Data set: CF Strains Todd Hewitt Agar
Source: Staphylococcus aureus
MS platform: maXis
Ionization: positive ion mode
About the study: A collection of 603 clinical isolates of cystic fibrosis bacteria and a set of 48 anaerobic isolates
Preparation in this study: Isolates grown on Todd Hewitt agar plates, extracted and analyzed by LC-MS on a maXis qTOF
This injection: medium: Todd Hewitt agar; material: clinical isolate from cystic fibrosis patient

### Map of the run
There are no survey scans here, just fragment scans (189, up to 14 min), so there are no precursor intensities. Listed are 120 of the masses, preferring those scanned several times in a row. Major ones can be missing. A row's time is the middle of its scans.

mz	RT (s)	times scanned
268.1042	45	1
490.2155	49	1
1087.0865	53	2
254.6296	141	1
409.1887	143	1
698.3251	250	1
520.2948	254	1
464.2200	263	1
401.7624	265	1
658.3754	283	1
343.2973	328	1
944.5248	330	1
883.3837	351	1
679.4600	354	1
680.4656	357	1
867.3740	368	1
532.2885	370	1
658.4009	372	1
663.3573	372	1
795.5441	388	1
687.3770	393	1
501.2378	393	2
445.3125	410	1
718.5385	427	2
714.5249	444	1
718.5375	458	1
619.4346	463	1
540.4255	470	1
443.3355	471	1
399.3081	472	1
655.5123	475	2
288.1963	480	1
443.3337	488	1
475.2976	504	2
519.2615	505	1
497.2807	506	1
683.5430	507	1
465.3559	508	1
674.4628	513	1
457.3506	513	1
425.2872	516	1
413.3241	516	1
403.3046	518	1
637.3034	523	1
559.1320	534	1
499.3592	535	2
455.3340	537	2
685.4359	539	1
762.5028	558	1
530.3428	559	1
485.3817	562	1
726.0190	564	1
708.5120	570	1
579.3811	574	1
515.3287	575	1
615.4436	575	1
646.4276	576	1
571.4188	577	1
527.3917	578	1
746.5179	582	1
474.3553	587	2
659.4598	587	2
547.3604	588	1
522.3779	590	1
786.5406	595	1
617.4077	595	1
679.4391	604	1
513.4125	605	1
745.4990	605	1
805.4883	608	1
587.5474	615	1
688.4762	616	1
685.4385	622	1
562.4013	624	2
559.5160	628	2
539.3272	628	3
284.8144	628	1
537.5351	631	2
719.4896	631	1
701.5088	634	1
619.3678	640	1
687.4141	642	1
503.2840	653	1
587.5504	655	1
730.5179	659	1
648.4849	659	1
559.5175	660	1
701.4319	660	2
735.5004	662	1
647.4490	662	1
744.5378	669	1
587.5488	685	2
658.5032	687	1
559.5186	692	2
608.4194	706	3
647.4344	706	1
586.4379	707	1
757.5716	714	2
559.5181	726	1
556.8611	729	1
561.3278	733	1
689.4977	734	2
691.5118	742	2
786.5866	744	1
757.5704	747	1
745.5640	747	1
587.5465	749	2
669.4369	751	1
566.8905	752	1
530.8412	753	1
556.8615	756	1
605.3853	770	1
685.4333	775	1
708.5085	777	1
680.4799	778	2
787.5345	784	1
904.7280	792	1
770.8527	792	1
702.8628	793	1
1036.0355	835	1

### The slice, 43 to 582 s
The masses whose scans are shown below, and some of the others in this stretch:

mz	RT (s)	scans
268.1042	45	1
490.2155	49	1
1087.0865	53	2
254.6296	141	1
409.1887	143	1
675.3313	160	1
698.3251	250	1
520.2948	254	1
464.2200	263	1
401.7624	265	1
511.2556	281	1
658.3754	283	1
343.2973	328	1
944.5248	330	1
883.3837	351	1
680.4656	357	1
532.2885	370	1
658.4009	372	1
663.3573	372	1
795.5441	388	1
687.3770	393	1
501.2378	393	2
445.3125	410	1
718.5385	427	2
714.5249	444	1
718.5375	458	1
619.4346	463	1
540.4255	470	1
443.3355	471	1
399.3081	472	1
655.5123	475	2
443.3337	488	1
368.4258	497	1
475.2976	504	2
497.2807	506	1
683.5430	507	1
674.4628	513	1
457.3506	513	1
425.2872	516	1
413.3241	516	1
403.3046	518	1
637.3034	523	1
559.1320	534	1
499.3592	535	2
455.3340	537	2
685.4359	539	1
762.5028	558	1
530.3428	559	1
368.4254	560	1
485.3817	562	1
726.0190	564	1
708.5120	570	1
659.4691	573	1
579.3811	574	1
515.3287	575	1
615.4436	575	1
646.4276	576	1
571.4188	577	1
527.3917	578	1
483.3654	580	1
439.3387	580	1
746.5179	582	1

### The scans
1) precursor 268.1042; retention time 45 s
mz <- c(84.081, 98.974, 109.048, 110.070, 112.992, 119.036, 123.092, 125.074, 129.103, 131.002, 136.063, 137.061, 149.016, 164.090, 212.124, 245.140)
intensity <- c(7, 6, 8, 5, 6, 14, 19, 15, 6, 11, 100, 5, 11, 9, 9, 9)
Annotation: [M+H]+ of C10H13N5O4; a weak lead is Adenosine, Nc1ncnc2c1ncn2C1OC(CO)C(O)C1O or something close to it. (p = 0.63). Class: Purine nucleosides.
Possible structures for C10H13N5O4 [M+H]+ (probability): 0.23 Adenosine, Nc1ncnc2c1ncn2C1OC(CO)C(O)C1O; 0.04 2-(hydroxymethyl)-5-(2-imino-1H-purin-9-yl)oxolane-3,4-diol, N=c1nc2c(c[nH]1)ncn2C1OC(CO)C(O)C1O; 0.73 none of these

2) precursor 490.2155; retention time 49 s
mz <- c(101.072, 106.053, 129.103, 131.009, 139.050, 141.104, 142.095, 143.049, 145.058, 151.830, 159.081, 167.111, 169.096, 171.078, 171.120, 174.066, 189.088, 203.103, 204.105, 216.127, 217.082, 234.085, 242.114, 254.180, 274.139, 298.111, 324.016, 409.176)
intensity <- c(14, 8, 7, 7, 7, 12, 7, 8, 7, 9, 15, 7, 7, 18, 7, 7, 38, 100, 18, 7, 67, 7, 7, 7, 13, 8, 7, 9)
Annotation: Low-mass fragments fit 129.103 C6H13N2O+.

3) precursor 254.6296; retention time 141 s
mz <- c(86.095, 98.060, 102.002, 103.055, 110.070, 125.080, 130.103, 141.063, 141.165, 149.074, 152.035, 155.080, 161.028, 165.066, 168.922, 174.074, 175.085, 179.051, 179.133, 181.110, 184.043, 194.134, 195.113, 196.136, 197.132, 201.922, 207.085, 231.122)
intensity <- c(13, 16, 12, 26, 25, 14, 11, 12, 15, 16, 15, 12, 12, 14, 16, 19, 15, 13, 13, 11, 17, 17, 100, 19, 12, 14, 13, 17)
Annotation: No annotation.

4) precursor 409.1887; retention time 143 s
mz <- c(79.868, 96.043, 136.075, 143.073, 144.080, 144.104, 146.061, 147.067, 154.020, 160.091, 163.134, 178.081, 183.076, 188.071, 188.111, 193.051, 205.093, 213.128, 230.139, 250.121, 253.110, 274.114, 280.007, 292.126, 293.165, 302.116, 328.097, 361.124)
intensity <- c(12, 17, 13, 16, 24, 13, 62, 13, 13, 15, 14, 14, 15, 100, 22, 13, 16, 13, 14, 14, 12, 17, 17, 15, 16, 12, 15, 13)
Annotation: Ion C22H25N4O4+, likely [M+H]+ of C22H24N4O4; structure open. A better scan would help confirm this. (p = 0.73)

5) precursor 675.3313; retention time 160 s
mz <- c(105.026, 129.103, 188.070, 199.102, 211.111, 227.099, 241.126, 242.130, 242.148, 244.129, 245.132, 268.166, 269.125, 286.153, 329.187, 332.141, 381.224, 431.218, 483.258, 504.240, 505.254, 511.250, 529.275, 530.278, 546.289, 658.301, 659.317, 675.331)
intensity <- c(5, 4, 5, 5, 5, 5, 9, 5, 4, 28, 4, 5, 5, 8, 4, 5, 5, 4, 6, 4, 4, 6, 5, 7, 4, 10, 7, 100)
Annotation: Losses from the precursor: NH3 to 658.301, C5H7NO3 to 546.289, C6H10O4 to 529.275. Low-mass fragments fit 129.103 C6H13N2O+.

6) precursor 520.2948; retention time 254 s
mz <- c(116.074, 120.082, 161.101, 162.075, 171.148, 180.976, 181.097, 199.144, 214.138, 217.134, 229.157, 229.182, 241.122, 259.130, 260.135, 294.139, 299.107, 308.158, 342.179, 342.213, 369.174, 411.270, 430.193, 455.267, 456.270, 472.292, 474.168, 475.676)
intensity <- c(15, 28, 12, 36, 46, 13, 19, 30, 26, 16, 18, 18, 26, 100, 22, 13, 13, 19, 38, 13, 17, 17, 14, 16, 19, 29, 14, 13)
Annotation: Losses from the precursor: CH4S to 472.292.

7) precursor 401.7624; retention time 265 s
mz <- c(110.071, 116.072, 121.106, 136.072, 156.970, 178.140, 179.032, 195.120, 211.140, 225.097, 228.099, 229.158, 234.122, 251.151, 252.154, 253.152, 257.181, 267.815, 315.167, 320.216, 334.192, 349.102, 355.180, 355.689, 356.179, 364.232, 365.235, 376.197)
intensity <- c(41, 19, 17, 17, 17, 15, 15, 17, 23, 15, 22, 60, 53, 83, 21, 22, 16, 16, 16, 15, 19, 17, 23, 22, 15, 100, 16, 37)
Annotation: No annotation.

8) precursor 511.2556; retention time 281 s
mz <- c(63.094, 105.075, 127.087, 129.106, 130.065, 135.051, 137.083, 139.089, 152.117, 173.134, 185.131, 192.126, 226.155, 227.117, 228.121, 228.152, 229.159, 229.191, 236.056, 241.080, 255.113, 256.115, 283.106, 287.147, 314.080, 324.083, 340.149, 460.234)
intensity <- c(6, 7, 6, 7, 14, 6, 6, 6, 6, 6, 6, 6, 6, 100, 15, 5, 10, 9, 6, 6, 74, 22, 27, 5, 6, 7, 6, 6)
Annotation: Ion C27H35N4O6+, likely [M+H]+ of C27H34N4O6; structure open. A better scan would help confirm this. (p = 0.88)

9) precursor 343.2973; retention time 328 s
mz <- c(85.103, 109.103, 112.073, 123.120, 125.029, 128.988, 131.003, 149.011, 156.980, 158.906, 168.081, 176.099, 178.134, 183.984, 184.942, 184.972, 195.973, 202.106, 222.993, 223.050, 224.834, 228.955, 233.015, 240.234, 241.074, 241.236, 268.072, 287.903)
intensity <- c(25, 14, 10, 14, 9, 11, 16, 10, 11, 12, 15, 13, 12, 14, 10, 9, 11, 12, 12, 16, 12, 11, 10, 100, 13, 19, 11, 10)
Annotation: Ion formula probably C19H39N2O3+. Much of the strong signal is not assigned to this ion.

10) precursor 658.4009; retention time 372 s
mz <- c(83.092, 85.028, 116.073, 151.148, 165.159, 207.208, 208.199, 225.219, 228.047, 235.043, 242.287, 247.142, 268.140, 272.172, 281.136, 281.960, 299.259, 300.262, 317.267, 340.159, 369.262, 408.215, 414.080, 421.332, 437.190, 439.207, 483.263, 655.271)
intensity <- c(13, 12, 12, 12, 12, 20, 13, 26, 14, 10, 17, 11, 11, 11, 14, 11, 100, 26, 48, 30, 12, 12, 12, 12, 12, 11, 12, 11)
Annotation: Ion formula probably C30H60NO14+. (p = 0.83)

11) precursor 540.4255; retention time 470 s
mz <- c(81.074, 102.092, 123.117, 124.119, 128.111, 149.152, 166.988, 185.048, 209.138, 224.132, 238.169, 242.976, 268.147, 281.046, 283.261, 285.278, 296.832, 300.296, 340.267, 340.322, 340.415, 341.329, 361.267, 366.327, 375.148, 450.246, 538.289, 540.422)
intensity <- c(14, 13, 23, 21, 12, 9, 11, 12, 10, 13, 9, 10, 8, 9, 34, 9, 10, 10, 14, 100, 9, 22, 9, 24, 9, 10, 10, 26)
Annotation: Fragments: 340.322 C21H42NO2+, 283.261 C18H35O2+, 123.117 C9H15+, 102.092 C5H12NO+. Ion formula probably C31H58NO6+. (p = 0.86)

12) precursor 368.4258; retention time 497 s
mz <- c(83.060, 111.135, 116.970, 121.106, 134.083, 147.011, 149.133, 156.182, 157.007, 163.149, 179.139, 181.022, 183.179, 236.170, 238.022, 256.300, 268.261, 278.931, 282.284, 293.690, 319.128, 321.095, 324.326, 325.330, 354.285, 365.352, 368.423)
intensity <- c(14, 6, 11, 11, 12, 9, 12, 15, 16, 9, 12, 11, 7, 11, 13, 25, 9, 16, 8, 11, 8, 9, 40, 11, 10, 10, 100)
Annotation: Ion formula probably C25H54N+. Much of the strong signal is not assigned to this ion.

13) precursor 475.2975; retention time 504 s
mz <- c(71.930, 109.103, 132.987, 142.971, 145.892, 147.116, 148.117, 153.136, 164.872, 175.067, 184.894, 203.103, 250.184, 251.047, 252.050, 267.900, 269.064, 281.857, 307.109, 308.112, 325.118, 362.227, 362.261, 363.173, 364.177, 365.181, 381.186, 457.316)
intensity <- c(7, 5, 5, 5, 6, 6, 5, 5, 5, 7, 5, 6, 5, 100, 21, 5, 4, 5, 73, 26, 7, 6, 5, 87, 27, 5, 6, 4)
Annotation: Assigned ions: 363.173 C20H28O4P+, 307.109 C16H20O4P+, 147.116 C11H15+. Ion formula probably C28H44O4P+.

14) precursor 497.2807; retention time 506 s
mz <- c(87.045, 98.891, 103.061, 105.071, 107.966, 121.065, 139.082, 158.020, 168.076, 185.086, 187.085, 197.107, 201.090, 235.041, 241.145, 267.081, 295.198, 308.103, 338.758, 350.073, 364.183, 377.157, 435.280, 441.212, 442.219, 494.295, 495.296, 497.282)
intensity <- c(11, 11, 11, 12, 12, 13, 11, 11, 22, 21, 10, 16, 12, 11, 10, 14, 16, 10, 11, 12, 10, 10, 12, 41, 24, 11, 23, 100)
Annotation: Ion formula probably C28H43NaO4P+. This ion alone may not settle the call.

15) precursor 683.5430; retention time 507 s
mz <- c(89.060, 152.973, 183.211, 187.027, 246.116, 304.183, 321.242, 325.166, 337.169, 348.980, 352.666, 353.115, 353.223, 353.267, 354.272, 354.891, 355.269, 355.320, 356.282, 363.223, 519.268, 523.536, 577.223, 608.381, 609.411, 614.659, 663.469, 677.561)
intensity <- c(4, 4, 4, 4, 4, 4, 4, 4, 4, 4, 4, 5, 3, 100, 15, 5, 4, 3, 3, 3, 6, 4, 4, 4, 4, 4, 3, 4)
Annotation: Composition C38H76NaO8+; not identified further. A better scan would help confirm this. (p = 0.97)

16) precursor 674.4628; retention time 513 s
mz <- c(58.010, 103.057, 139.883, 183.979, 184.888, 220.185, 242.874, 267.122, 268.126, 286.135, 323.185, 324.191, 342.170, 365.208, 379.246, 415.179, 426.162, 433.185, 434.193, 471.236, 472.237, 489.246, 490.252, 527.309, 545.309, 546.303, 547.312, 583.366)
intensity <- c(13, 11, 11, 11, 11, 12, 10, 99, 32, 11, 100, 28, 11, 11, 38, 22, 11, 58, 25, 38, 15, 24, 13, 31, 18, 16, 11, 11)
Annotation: [M+NH4]+ of C39H60O8, probably CC(C)(C)c1cc(CCC(=O)OCC(CO)(CO)COC(=O)CCc2cc(C(C)(C)C)c(O)c(C(C)(C)C)c2)cc(C(C)(C)C)c1O. A better scan would help confirm this. (p = 0.73).
Possible structures for C39H60O8 [M+NH4]+ (probability): 0.73 CC(C)(C)c1cc(CCC(=O)OCC(CO)(CO)COC(=O)CCc2cc(C(C)(C)C)c(O)c(C(C)(C)C)c2)cc(C(C)(C)C)c1O; 0.27 none of these

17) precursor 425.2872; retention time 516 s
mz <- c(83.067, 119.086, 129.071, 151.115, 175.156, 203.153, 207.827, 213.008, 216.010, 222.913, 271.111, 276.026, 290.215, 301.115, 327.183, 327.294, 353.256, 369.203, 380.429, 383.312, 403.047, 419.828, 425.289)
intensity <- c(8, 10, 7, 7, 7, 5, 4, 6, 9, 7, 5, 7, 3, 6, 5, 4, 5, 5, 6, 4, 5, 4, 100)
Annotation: Ion formula probably C22H42NaO6+. This ion alone may not settle the call.

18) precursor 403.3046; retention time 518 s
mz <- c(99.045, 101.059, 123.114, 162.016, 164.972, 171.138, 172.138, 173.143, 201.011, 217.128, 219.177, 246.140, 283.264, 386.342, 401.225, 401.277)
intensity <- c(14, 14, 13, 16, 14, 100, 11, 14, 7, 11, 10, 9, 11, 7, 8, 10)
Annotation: [M+H]+ of C22H42O6; best candidate, uncertain: Triethylene glycol bis(2-ethylhexanoate), CCCCC(CC)C(=O)OCCOCCOCCOC(=O)C(CC)CCCC. (p = 0.54).
Possible structures for C22H42O6 [M+H]+ (probability): 0.54 Triethylene glycol bis(2-ethylhexanoate), CCCCC(CC)C(=O)OCCOCCOCCOC(=O)C(CC)CCCC; 0.46 none of these

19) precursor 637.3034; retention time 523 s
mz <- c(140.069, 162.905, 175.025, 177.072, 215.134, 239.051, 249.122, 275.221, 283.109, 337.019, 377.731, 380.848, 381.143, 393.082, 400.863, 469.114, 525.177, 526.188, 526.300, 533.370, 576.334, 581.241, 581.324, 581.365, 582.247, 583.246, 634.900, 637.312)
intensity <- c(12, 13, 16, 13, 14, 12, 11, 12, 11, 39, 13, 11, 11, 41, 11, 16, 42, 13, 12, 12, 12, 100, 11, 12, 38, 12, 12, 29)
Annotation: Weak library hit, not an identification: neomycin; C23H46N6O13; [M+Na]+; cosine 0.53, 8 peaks. Losses from the precursor: C4H8 to 581.241.

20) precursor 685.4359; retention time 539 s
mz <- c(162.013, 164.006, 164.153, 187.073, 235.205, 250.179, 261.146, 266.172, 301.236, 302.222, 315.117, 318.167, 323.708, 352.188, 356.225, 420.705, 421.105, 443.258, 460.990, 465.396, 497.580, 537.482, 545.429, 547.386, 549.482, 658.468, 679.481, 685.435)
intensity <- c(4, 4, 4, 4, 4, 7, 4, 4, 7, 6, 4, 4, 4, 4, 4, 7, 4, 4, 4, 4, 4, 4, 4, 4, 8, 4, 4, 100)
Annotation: Composition C42H63NaO4P+; not identified further. This ion alone may not settle the call.

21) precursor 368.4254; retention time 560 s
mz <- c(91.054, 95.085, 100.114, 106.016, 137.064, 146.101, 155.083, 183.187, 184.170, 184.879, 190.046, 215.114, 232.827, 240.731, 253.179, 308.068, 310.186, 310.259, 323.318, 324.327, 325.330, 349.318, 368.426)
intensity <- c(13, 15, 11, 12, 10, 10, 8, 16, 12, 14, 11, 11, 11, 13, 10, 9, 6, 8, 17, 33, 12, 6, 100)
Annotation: Ion formula probably C25H54N+. A better scan would help confirm this. Much of the strong signal is not assigned to this ion.

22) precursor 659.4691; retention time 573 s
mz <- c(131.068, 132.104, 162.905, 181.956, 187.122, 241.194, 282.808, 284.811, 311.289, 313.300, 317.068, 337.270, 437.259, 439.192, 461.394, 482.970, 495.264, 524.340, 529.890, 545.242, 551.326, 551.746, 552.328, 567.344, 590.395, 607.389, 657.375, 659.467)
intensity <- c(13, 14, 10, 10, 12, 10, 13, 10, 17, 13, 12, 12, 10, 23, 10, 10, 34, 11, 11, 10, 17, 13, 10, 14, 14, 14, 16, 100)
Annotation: Ion formula probably C34H68NaO10+. This ion alone may not settle the call. Much of the strong signal is not assigned to this ion.

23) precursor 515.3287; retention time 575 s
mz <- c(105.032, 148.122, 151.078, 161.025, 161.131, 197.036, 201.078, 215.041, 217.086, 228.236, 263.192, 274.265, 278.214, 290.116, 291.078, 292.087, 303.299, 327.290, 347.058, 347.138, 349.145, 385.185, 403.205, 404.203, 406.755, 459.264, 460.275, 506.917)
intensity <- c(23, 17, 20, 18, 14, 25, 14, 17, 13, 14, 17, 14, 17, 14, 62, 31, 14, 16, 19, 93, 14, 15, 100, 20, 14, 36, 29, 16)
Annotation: Ion C31H48O4P+, likely [M+H]+ of C31H47O4P; structure open. A better scan would help confirm this. (p = 0.83).
Possible structures for C31H47O4P [M+H]+ (probability): 0.05 CC(=O)CP(=O)(Oc1ccc(C(C)(C)C)cc1C(C)(C)C)Oc1ccc(C(C)(C)C)cc1C(C)(C)C (in silico); 0.05 CC(C)(C)c1cc2c(c(C(C)(C)C)c1)OP(=O)(O)Oc1c(cc(C(C)(C)C)cc1C(C)(C)C)CCC2; 0.90 none of these

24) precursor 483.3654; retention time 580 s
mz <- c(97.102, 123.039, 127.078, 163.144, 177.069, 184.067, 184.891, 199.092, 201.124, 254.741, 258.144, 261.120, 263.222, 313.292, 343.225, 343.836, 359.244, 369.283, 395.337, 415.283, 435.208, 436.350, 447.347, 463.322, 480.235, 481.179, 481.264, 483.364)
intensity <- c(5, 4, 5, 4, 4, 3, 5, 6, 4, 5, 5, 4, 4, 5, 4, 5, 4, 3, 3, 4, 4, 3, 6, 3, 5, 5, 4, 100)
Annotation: Ion formula probably C26H52NaO6+. This ion alone may not settle the call.

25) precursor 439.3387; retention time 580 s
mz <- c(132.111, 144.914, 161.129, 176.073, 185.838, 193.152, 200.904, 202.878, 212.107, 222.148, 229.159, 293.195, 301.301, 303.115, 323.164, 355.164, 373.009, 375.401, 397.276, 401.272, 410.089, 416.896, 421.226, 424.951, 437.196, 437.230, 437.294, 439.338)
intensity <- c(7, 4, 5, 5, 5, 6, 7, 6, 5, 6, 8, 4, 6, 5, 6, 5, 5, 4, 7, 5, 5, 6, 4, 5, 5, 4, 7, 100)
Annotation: Ion formula probably C24H48NaO5+. This ion alone may not settle the call.

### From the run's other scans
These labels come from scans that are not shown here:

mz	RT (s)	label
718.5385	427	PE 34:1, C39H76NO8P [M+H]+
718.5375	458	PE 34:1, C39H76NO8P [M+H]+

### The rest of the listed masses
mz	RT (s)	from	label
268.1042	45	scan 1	tentatively Adenosine or an isomer, C10H13N5O4 [M+H]+
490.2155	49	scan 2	unknown
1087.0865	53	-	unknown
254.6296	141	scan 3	unknown
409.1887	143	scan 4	probably C22H24N4O4 [M+H]+
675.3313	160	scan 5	unknown
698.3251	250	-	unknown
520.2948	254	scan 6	unknown
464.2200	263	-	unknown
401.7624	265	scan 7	unknown
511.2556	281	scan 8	probably C27H34N4O6 [M+H]+
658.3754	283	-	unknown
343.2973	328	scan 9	tentatively C19H39N2O3+ (the spectrum may be mixed)
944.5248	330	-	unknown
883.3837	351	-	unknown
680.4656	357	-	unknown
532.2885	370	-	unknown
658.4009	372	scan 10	tentatively C30H60NO14+
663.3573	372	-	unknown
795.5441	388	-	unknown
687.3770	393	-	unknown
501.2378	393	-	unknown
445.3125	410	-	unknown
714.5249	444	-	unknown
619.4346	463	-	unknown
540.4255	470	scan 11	tentatively C31H58NO6+
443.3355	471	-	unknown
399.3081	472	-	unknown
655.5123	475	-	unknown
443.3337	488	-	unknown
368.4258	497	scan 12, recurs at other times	tentatively C25H54N+ (the spectrum may be mixed) (perhaps background, or a peak's tail)
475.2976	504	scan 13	tentatively C28H44O4P+
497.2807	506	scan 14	tentatively C28H43NaO4P+
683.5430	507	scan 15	probably C38H76NaO8+
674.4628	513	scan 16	likely CC(C)(C)c1cc(CCC(=O)OCC(CO)(CO)COC(=O)CCc2cc(C(C)(C)C)c(O)c(C(C)(C)C)c2)cc(C(C)(C)C)c1O, C39H60O8 [M+NH4]+, usually a lab contaminant
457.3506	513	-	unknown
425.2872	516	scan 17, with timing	probably [M+Na]+ of the molecule that gives 403.3046 (tentatively Triethylene glycol bis(2-ethylhexanoate)), usually a lab contaminant
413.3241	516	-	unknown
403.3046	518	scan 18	tentatively Triethylene glycol bis(2-ethylhexanoate), C22H42O6 [M+H]+, usually a lab contaminant
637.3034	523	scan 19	unknown
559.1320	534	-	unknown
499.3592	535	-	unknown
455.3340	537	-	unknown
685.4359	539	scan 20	probably C42H63NaO4P+
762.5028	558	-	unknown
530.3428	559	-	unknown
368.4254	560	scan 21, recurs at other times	tentatively C25H54N+ (the spectrum may be mixed) (perhaps background, or a peak's tail)
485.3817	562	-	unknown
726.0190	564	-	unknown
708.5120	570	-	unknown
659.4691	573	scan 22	tentatively C34H68NaO10+ (the spectrum may be mixed), in a PEG-type series, so probably a contaminant
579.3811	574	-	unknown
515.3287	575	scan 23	probably C31H47O4P [M+H]+
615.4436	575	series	likely an ethoxylated polymer, one of a series 44.026 Da apart in neutral mass
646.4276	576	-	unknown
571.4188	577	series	likely an ethoxylated polymer, one of a series 44.026 Da apart in neutral mass
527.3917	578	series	likely an ethoxylated polymer, one of a series 44.026 Da apart in neutral mass
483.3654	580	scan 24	tentatively C26H52NaO6+, in a PEG-type series, so probably a contaminant
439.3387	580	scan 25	tentatively C24H48NaO5+, in a PEG-type series, so probably a contaminant
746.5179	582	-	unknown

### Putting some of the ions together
- At 518 s, 2 masses probably come from one molecule, tentatively Triethylene glycol bis(2-ethylhexanoate) (C22H42O6), usually a lab contaminant: 403.3046 [M+H]+ and 425.2872 [M+Na]+.